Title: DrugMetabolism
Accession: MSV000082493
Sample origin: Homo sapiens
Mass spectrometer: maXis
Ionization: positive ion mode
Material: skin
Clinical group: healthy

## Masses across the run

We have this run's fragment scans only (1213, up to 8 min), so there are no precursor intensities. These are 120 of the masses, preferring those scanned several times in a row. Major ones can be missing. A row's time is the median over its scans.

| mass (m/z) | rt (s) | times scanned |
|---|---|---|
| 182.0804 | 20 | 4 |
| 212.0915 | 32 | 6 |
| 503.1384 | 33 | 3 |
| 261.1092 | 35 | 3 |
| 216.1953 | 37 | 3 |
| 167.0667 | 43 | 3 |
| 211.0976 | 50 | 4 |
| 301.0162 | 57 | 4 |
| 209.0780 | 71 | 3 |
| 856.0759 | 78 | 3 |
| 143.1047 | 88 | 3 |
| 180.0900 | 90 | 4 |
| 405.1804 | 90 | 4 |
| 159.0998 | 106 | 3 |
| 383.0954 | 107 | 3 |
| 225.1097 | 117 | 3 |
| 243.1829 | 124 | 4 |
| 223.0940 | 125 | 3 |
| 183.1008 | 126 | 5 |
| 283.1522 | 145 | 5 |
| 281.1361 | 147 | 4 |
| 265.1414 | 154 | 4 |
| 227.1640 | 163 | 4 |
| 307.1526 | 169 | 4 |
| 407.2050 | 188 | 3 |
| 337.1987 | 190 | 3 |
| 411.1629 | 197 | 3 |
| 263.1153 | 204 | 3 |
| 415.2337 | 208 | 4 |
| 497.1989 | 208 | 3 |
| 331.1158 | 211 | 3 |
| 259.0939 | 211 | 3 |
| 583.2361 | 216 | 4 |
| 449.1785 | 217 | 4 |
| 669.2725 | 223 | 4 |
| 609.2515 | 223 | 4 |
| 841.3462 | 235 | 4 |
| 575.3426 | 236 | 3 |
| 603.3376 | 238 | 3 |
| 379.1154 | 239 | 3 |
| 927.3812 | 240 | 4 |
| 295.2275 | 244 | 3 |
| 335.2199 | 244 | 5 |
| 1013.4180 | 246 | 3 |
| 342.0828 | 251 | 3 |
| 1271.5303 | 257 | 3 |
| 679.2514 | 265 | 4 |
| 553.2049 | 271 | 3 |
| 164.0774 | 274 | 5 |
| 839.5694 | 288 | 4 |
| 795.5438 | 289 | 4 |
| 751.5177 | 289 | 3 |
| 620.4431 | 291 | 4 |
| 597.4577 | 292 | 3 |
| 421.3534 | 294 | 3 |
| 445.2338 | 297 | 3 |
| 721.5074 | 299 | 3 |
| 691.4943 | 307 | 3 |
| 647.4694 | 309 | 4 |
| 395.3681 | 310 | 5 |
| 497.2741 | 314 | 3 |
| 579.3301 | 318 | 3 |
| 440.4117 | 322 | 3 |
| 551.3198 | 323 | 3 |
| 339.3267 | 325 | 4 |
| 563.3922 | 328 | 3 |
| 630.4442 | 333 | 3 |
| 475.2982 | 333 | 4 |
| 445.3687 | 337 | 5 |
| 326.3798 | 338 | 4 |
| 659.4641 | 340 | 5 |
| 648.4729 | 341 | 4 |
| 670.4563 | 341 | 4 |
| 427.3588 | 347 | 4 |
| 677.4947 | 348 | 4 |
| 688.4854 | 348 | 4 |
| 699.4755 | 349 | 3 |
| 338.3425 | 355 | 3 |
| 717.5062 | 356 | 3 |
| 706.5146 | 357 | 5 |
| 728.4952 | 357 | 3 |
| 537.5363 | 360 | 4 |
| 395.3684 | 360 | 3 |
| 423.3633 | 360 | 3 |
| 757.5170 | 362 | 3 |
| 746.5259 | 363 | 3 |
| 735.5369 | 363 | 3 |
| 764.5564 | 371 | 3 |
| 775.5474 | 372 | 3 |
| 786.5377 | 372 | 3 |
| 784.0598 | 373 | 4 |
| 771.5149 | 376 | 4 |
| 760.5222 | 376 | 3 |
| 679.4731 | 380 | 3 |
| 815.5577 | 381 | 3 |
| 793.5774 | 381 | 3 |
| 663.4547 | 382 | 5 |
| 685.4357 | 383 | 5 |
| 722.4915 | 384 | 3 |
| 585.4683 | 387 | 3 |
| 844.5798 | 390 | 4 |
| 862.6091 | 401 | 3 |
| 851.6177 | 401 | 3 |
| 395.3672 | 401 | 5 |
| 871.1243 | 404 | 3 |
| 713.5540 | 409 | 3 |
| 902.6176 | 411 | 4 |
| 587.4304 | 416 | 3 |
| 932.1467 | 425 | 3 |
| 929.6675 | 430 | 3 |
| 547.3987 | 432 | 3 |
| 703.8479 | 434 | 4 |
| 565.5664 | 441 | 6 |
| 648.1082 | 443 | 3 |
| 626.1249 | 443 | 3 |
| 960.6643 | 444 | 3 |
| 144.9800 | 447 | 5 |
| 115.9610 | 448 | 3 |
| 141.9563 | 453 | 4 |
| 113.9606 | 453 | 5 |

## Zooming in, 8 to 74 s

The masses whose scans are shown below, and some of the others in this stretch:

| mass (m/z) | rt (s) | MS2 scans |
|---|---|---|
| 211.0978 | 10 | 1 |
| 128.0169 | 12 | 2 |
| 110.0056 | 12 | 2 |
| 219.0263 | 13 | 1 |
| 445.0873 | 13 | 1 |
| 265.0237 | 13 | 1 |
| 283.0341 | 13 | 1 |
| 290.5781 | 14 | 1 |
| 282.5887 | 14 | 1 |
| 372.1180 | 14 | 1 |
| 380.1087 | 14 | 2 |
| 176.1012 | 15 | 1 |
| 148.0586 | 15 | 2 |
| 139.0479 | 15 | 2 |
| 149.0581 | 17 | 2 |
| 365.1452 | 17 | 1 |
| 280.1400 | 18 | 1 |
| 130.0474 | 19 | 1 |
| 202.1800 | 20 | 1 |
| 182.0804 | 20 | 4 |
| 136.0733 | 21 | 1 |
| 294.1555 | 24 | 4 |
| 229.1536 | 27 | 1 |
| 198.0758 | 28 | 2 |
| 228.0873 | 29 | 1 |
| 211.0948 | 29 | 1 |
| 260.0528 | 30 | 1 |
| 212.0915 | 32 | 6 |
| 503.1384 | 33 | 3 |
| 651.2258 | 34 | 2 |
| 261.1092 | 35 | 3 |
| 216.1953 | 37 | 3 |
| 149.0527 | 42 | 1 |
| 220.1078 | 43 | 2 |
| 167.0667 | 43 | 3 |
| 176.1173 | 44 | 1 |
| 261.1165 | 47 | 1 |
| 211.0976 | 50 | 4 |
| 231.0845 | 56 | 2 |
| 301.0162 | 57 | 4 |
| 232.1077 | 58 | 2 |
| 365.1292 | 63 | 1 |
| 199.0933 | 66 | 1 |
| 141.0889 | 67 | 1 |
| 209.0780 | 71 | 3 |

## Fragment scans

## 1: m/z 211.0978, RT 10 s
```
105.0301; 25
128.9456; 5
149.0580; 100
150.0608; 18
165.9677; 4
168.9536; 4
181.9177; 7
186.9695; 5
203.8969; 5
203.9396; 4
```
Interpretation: [M+H]+ of C11H14O4, probably 2-(2-Hydroxyethoxy)ethyl benzoate, O=C(OCCOCCO)c1ccccc1. This scan alone may not settle the call. Confidence 0.76.
Fragment ions:
149.0580: C9H9O2+ (*CCOC(=O)c1ccccc1)
Structure candidates for C11H14O4 [M+H]+, most likely first:
2-(2-Hydroxyethoxy)ethyl benzoate, O=C(OCCOCCO)c1ccccc1 (76%)
not listed (24%)

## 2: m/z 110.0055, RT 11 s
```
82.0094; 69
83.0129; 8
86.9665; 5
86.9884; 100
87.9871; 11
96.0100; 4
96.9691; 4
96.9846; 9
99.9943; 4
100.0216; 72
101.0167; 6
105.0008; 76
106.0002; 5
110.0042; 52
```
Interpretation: Composition C5H4NS+; not identified further. Another ion of the same compound would help confirm this. Some main peaks are unassigned, so the spectrum may be mixed.

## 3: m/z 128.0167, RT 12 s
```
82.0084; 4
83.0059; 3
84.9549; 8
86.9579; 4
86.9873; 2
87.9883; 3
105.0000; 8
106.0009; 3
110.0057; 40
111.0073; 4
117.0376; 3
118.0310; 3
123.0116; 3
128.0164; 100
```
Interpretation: Tentatively Pyrithione, On1ccccc1=S (C5H5NOS, [M+H]+). Confidence 0.64.
Fragment ions:
110.0057: C5H4NS+ (loss of H2O)
128.0164: C5H6NOS+ precursor
Structure candidates for C5H5NOS [M+H]+, most likely first:
Pyrithione, On1ccccc1=S (64%)
not listed (36%)

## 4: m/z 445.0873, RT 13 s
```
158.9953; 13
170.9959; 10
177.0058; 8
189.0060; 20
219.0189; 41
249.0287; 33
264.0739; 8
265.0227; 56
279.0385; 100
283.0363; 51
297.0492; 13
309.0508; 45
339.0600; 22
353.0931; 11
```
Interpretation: Likely metal adduct ion. Confidence 0.86.

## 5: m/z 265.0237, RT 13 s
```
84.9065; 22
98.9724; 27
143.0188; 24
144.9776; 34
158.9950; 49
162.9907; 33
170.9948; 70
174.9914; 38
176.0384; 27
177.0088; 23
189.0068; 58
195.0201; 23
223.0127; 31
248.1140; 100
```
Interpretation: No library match. No formula scored well. Losses from the precursor: C2H2O to 223.0127.

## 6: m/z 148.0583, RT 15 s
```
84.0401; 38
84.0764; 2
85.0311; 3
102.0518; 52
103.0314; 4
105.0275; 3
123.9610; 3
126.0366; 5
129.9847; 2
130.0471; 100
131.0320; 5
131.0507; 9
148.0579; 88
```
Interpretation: Tentative composition C3H11NNaO4+. Another ion of the same compound would help confirm this. Confidence 0.89.
Fragment ions:
84.0401: C2H7NNaO+ (loss of CH2O2 + H2O)
130.0471: C3H9NNaO3+ (loss of H2O)
131.0320: C3H8NaO4+ (loss of NH3)
148.0579: C3H11NNaO4+ precursor

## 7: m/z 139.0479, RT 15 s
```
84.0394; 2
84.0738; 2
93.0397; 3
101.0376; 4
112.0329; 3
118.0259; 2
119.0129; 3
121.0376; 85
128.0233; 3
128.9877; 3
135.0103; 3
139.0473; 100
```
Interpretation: Composition C4H8N2NaO2+; not identified further. This scan alone may not settle the call. Confidence 0.97.
Fragment ions:
121.0376: C4H6N2NaO+ (loss of H2O)
139.0473: C4H8N2NaO2+ precursor

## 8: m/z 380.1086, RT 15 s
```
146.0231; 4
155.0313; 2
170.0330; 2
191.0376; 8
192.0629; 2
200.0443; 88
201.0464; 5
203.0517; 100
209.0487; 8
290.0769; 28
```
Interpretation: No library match. Candidate ion formulas, none certain: C16H18N3O8+, score 0.46. Losses from the precursor: C6H12O6 to 200.0443.

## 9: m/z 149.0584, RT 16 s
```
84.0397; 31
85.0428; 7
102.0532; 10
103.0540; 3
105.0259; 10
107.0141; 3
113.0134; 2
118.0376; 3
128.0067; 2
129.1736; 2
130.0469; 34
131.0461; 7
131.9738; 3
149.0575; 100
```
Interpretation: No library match. No formula scored well.

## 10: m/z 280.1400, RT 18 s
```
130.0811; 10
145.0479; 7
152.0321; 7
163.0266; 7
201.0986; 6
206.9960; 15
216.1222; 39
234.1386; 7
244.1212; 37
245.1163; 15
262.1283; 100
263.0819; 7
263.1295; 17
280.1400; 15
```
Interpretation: Likely formula C11H21NO7 ([M+H]+, ion C11H22NO7+). This scan alone may not settle the call. Confidence 0.88.
Fragment ions:
145.0479: C6H9O4+
152.0321: C7H6NO3+
216.1222: C10H18NO4+ (loss of CH2O2 + H2O)
262.1283: C11H20NO6+ (loss of H2O)
280.1400: C11H22NO7+ precursor
Structure candidates for C11H21NO7 [M+H]+, most likely first:
CC(C)C(NCC(=O)C(O)C(O)C(O)CO)C(=O)O (8%)
N-(1-Deoxy-1-fructosyl)valine, CC(C)C(NCC1(O)OC(CO)C(O)C1O)C(=O)O (6%)
N-(1-deoxy-fructopyranos-1-yl)-valine betaine, CC(C)C(NCC1(O)OCC(O)C(O)C1O)C(=O)O (6%)
not listed (80%)

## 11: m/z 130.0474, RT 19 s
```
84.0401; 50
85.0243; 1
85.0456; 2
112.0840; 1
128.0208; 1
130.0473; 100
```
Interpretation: Composition C3H9NNaO3+; not identified further. This scan alone may not settle the call. Confidence 0.94.
Fragment ions:
84.0401: C2H7NNaO+ (loss of CH2O2)
130.0473: C3H9NNaO3+ precursor

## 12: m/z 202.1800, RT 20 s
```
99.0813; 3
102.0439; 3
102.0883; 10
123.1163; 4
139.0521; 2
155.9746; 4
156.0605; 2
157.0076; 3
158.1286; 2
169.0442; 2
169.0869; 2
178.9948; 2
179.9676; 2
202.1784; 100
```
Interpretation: Tentative composition C11H24NO2+.

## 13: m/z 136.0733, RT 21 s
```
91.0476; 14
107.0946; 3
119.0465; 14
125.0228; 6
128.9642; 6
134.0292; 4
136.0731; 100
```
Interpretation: Tentative composition C6H11NNaO+.

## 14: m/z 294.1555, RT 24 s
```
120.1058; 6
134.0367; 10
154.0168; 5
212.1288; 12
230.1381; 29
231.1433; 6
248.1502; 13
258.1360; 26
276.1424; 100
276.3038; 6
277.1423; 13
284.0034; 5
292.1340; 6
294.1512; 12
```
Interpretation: Tentative composition C12H24NO7+. Confidence 0.65.
Fragment ions:
212.1288: C11H18NO3+
230.1381: C11H20NO4+ (loss of CH2O2 + H2O)
248.1502: C11H22NO5+ (loss of CH2O2)
276.1424: C12H22NO6+ (loss of H2O)
294.1512: C12H24NO7+ precursor

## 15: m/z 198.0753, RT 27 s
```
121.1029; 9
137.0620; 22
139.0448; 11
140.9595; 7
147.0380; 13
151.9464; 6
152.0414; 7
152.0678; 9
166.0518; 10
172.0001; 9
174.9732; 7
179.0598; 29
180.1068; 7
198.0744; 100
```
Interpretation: Composition C9H12NO4+; not identified further. This scan alone may not settle the call.

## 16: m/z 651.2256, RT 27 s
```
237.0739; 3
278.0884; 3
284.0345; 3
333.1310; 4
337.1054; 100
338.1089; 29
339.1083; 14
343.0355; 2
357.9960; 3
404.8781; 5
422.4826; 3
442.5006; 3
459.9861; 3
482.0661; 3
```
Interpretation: Tentative composition C36H36NaO10+. Confidence 0.83.

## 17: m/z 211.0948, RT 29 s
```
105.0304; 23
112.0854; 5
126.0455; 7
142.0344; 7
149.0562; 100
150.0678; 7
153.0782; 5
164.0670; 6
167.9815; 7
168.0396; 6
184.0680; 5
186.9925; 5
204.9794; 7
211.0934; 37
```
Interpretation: Composition C11H15O4+; not identified further. This scan alone may not settle the call. Some main peaks are unassigned, so the spectrum may be mixed.

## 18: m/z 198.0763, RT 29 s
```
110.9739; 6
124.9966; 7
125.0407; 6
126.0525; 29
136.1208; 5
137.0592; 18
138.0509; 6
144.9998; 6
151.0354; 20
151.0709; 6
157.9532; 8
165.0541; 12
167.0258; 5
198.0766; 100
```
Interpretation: Composition C9H12NO4+; not identified further. This scan alone may not settle the call.

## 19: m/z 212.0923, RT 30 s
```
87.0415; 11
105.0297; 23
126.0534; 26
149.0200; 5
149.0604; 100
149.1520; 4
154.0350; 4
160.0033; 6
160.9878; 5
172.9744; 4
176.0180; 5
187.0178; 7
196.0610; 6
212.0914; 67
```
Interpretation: Tentative composition C10H14NO4+. Confidence 0.60.
Fragment ions:
149.0604: C9H9O2+ (loss of CH5NO2)
196.0610: C9H10NO4+ (loss of CH4)
212.0914: C10H14NO4+ precursor

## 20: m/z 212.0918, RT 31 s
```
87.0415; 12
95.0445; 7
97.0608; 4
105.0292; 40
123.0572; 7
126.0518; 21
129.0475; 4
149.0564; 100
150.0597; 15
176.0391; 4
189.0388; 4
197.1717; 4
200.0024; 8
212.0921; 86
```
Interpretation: Tentative composition C10H14NO4+. Some main peaks are unassigned, so the spectrum may be mixed.

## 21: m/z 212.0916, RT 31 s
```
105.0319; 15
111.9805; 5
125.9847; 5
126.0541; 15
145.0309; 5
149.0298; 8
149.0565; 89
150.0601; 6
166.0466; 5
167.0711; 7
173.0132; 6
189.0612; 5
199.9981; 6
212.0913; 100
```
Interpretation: Tentative composition C10H14NO4+. This scan alone may not settle the call.

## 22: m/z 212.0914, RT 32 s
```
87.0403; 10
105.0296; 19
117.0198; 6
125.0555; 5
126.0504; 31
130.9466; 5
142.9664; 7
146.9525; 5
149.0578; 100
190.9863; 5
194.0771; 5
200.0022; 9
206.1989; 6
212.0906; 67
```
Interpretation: Tentative composition C10H14NO4+. Confidence 0.59.
Fragment ions:
149.0578: C9H9O2+ (loss of CH5NO2)
212.0906: C10H14NO4+ precursor

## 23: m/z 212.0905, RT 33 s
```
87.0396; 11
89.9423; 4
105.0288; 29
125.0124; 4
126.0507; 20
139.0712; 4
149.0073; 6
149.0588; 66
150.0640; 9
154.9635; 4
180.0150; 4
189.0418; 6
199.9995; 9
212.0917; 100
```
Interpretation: Likely formula C10H10O4 ([M+NH4]+, ion C10H14NO4+).

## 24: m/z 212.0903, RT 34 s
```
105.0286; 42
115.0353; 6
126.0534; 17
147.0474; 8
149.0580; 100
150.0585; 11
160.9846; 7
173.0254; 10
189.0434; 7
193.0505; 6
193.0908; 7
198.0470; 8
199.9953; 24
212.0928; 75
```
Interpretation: Likely formula C10H10O4 ([M+NH4]+, ion C10H14NO4+). Confidence 0.74.
Fragment ions:
149.0580: C9H9O2+ (loss of CH5NO2)
212.0928: C10H14NO4+ precursor
Structure candidates for C10H10O4 [M+NH4]+, most likely first:
2-formyloxyethyl benzoate, O=COCCOC(=O)c1ccccc1 (in silico) (19%)
not listed (81%)

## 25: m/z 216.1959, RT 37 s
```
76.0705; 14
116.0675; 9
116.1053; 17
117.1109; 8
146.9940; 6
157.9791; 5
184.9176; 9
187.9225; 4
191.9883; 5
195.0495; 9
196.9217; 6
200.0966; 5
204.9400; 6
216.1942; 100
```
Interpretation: Tentative composition C12H26NO2+.

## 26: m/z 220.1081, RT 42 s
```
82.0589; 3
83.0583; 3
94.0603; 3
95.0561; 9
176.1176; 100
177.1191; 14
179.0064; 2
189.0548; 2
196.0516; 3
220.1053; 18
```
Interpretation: Tentative composition C11H14N3O2+. This spectrum alone may not be enough to confirm it. Confidence 0.75.
Fragment ions:
176.1176: C10H14N3+ (loss of CO2)
220.1053: C11H14N3O2+ precursor

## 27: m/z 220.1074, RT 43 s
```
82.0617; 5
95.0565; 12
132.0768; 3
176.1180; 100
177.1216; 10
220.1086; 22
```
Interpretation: Tentative composition C11H14N3O2+. This spectrum alone may not be enough to confirm it. Confidence 0.58.
Fragment ions:
176.1180: C10H14N3+ (loss of CO2)
220.1086: C11H14N3O2+ precursor

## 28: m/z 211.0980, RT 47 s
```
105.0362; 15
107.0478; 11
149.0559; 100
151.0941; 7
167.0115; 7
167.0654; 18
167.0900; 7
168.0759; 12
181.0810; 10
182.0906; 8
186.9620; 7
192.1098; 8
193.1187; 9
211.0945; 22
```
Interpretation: Composition C11H15O4+; not identified further. This scan alone may not settle the call. Some main peaks are unassigned, so the spectrum may be mixed.

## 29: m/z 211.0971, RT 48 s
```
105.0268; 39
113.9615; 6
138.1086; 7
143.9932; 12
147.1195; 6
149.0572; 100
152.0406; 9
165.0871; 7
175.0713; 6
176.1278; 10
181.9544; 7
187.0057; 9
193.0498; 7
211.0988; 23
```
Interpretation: Composition C11H15O4+; not identified further. This scan alone may not settle the call. Some main peaks are unassigned, so the spectrum may be mixed.

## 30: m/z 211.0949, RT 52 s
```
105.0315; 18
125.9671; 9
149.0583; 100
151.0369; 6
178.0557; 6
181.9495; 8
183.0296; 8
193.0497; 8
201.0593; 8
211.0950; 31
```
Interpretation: [M+H]+ of C11H14O4, probably 2-(2-Hydroxyethoxy)ethyl benzoate, O=C(OCCOCCO)c1ccccc1. Confidence 0.77. Likely class: Benzene and substituted derivatives. This scan alone may not settle the call.
Fragment ions:
105.0315: C7H5O+ benzoyl
149.0583: C9H9O2+ (*CCOC(=O)c1ccccc1)
151.0369: C8H7O3+ (loss of C3H8O)
211.0950: C11H15O4+ precursor
Structure candidates for C11H14O4 [M+H]+, most likely first:
2-(2-Hydroxyethoxy)ethyl benzoate, O=C(OCCOCCO)c1ccccc1 (77%)
not listed (23%)

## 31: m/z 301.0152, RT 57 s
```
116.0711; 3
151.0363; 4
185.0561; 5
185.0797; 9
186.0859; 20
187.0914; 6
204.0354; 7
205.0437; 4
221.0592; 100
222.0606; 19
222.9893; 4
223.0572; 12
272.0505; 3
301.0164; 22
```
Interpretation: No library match. Candidate ion formulas, none certain: C7H13N2O7S2+, score 0.17. Losses from the precursor: SO3 to 221.0592.

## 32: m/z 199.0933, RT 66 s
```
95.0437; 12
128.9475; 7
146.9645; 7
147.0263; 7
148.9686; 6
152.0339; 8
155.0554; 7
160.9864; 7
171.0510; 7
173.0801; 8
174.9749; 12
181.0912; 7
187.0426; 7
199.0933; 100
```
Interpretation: Tentative composition C8H16NaO4+. Another ion of the same compound would help confirm this.

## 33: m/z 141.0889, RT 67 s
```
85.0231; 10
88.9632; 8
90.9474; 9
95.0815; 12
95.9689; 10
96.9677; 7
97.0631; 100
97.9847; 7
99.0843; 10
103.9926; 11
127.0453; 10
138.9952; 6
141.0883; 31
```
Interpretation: Tentative composition C6H14NaO2+. This scan alone may not settle the call. Confidence 0.74.
Structure candidates for C6H14O2 [M+Na]+, most likely first:
2-Butoxyethanol, CCCCOCCO (13%)
not listed (87%)

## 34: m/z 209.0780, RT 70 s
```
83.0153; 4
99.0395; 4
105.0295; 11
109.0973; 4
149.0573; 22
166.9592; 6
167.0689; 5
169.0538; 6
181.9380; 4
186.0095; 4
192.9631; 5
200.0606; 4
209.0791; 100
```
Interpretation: Tentative composition C9H14NaO4+. Confidence 0.70.
Fragment ions:
105.0295: C5H6NaO+
149.0573: C7H10NaO2+ (loss of C2H4O2)
209.0791: C9H14NaO4+ precursor

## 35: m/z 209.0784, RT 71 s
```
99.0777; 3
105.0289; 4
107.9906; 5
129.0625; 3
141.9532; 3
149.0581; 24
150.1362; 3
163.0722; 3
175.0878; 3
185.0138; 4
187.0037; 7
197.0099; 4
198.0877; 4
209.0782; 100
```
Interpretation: Tentative composition C9H14NaO4+.

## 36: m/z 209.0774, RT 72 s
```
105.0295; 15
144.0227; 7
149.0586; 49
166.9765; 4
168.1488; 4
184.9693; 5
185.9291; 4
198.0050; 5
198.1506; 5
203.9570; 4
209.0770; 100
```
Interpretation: Tentative composition C9H14NaO4+. This scan alone may not settle the call. Confidence 0.75.
Fragment ions:
105.0295: C5H6NaO+
149.0586: C9H9O2+
209.0770: C9H14NaO4+ precursor

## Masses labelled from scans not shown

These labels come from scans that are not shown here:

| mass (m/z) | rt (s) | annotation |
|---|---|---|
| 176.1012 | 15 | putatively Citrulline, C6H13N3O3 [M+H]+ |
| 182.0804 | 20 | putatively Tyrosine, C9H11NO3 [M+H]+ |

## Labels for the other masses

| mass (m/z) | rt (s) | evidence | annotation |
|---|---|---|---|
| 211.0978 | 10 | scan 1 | likely 2-(2-Hydroxyethoxy)ethyl benzoate, C11H14O4 [M+H]+, usually a lab contaminant |
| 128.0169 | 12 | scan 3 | tentatively Pyrithione, C5H5NOS [M+H]+ |
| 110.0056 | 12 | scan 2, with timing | probably [M+H-H2O]+ of the molecule that gives 128.0169 (tentatively Pyrithione) |
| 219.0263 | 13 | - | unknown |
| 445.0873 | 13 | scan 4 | probably a metal adduct ion |
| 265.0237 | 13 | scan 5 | unknown |
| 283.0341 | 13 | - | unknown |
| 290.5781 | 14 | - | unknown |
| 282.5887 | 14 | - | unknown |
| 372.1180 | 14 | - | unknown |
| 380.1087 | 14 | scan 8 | unknown |
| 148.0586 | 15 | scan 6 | tentatively C3H11NNaO4+ |
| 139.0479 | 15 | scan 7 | probably C4H8N2NaO2+ |
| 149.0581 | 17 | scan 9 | unknown |
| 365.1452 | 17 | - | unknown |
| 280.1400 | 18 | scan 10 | probably C11H21NO7 [M+H]+ |
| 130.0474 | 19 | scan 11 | probably C3H9NNaO3+ |
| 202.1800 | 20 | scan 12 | tentatively C11H24NO2+ |
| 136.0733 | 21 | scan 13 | tentatively C6H11NNaO+ |
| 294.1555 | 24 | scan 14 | tentatively C12H24NO7+ |
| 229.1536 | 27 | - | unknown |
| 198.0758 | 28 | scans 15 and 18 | probably C9H12NO4+ |
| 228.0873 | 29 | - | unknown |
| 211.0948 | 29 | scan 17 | probably C11H15O4+ (the spectrum may be mixed) |
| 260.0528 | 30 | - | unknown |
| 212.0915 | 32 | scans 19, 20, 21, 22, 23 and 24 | probably C10H10O4 [M+NH4]+ |
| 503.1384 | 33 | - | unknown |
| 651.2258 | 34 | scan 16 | tentatively C36H36NaO10+ |
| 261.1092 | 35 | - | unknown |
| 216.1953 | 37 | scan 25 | tentatively C12H26NO2+ |
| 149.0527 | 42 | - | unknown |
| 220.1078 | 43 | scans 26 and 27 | tentatively C11H14N3O2+ |
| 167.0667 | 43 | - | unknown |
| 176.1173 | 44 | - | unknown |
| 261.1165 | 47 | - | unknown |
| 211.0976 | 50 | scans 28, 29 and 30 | likely 2-(2-Hydroxyethoxy)ethyl benzoate, C11H14O4 [M+H]+, usually a lab contaminant |
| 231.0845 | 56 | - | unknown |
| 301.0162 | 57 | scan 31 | unknown |
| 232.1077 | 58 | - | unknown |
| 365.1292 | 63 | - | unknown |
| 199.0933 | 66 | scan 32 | tentatively C8H16NaO4+ |
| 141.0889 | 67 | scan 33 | tentatively C6H14NaO2+ |
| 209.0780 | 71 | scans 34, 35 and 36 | tentatively C9H14NaO4+ |

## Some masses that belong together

- At 12 s, 2 masses probably come from one molecule, tentatively Pyrithione (C5H5NOS): 128.0169 [M+H]+ and 110.0056 [M+H-H2O]+.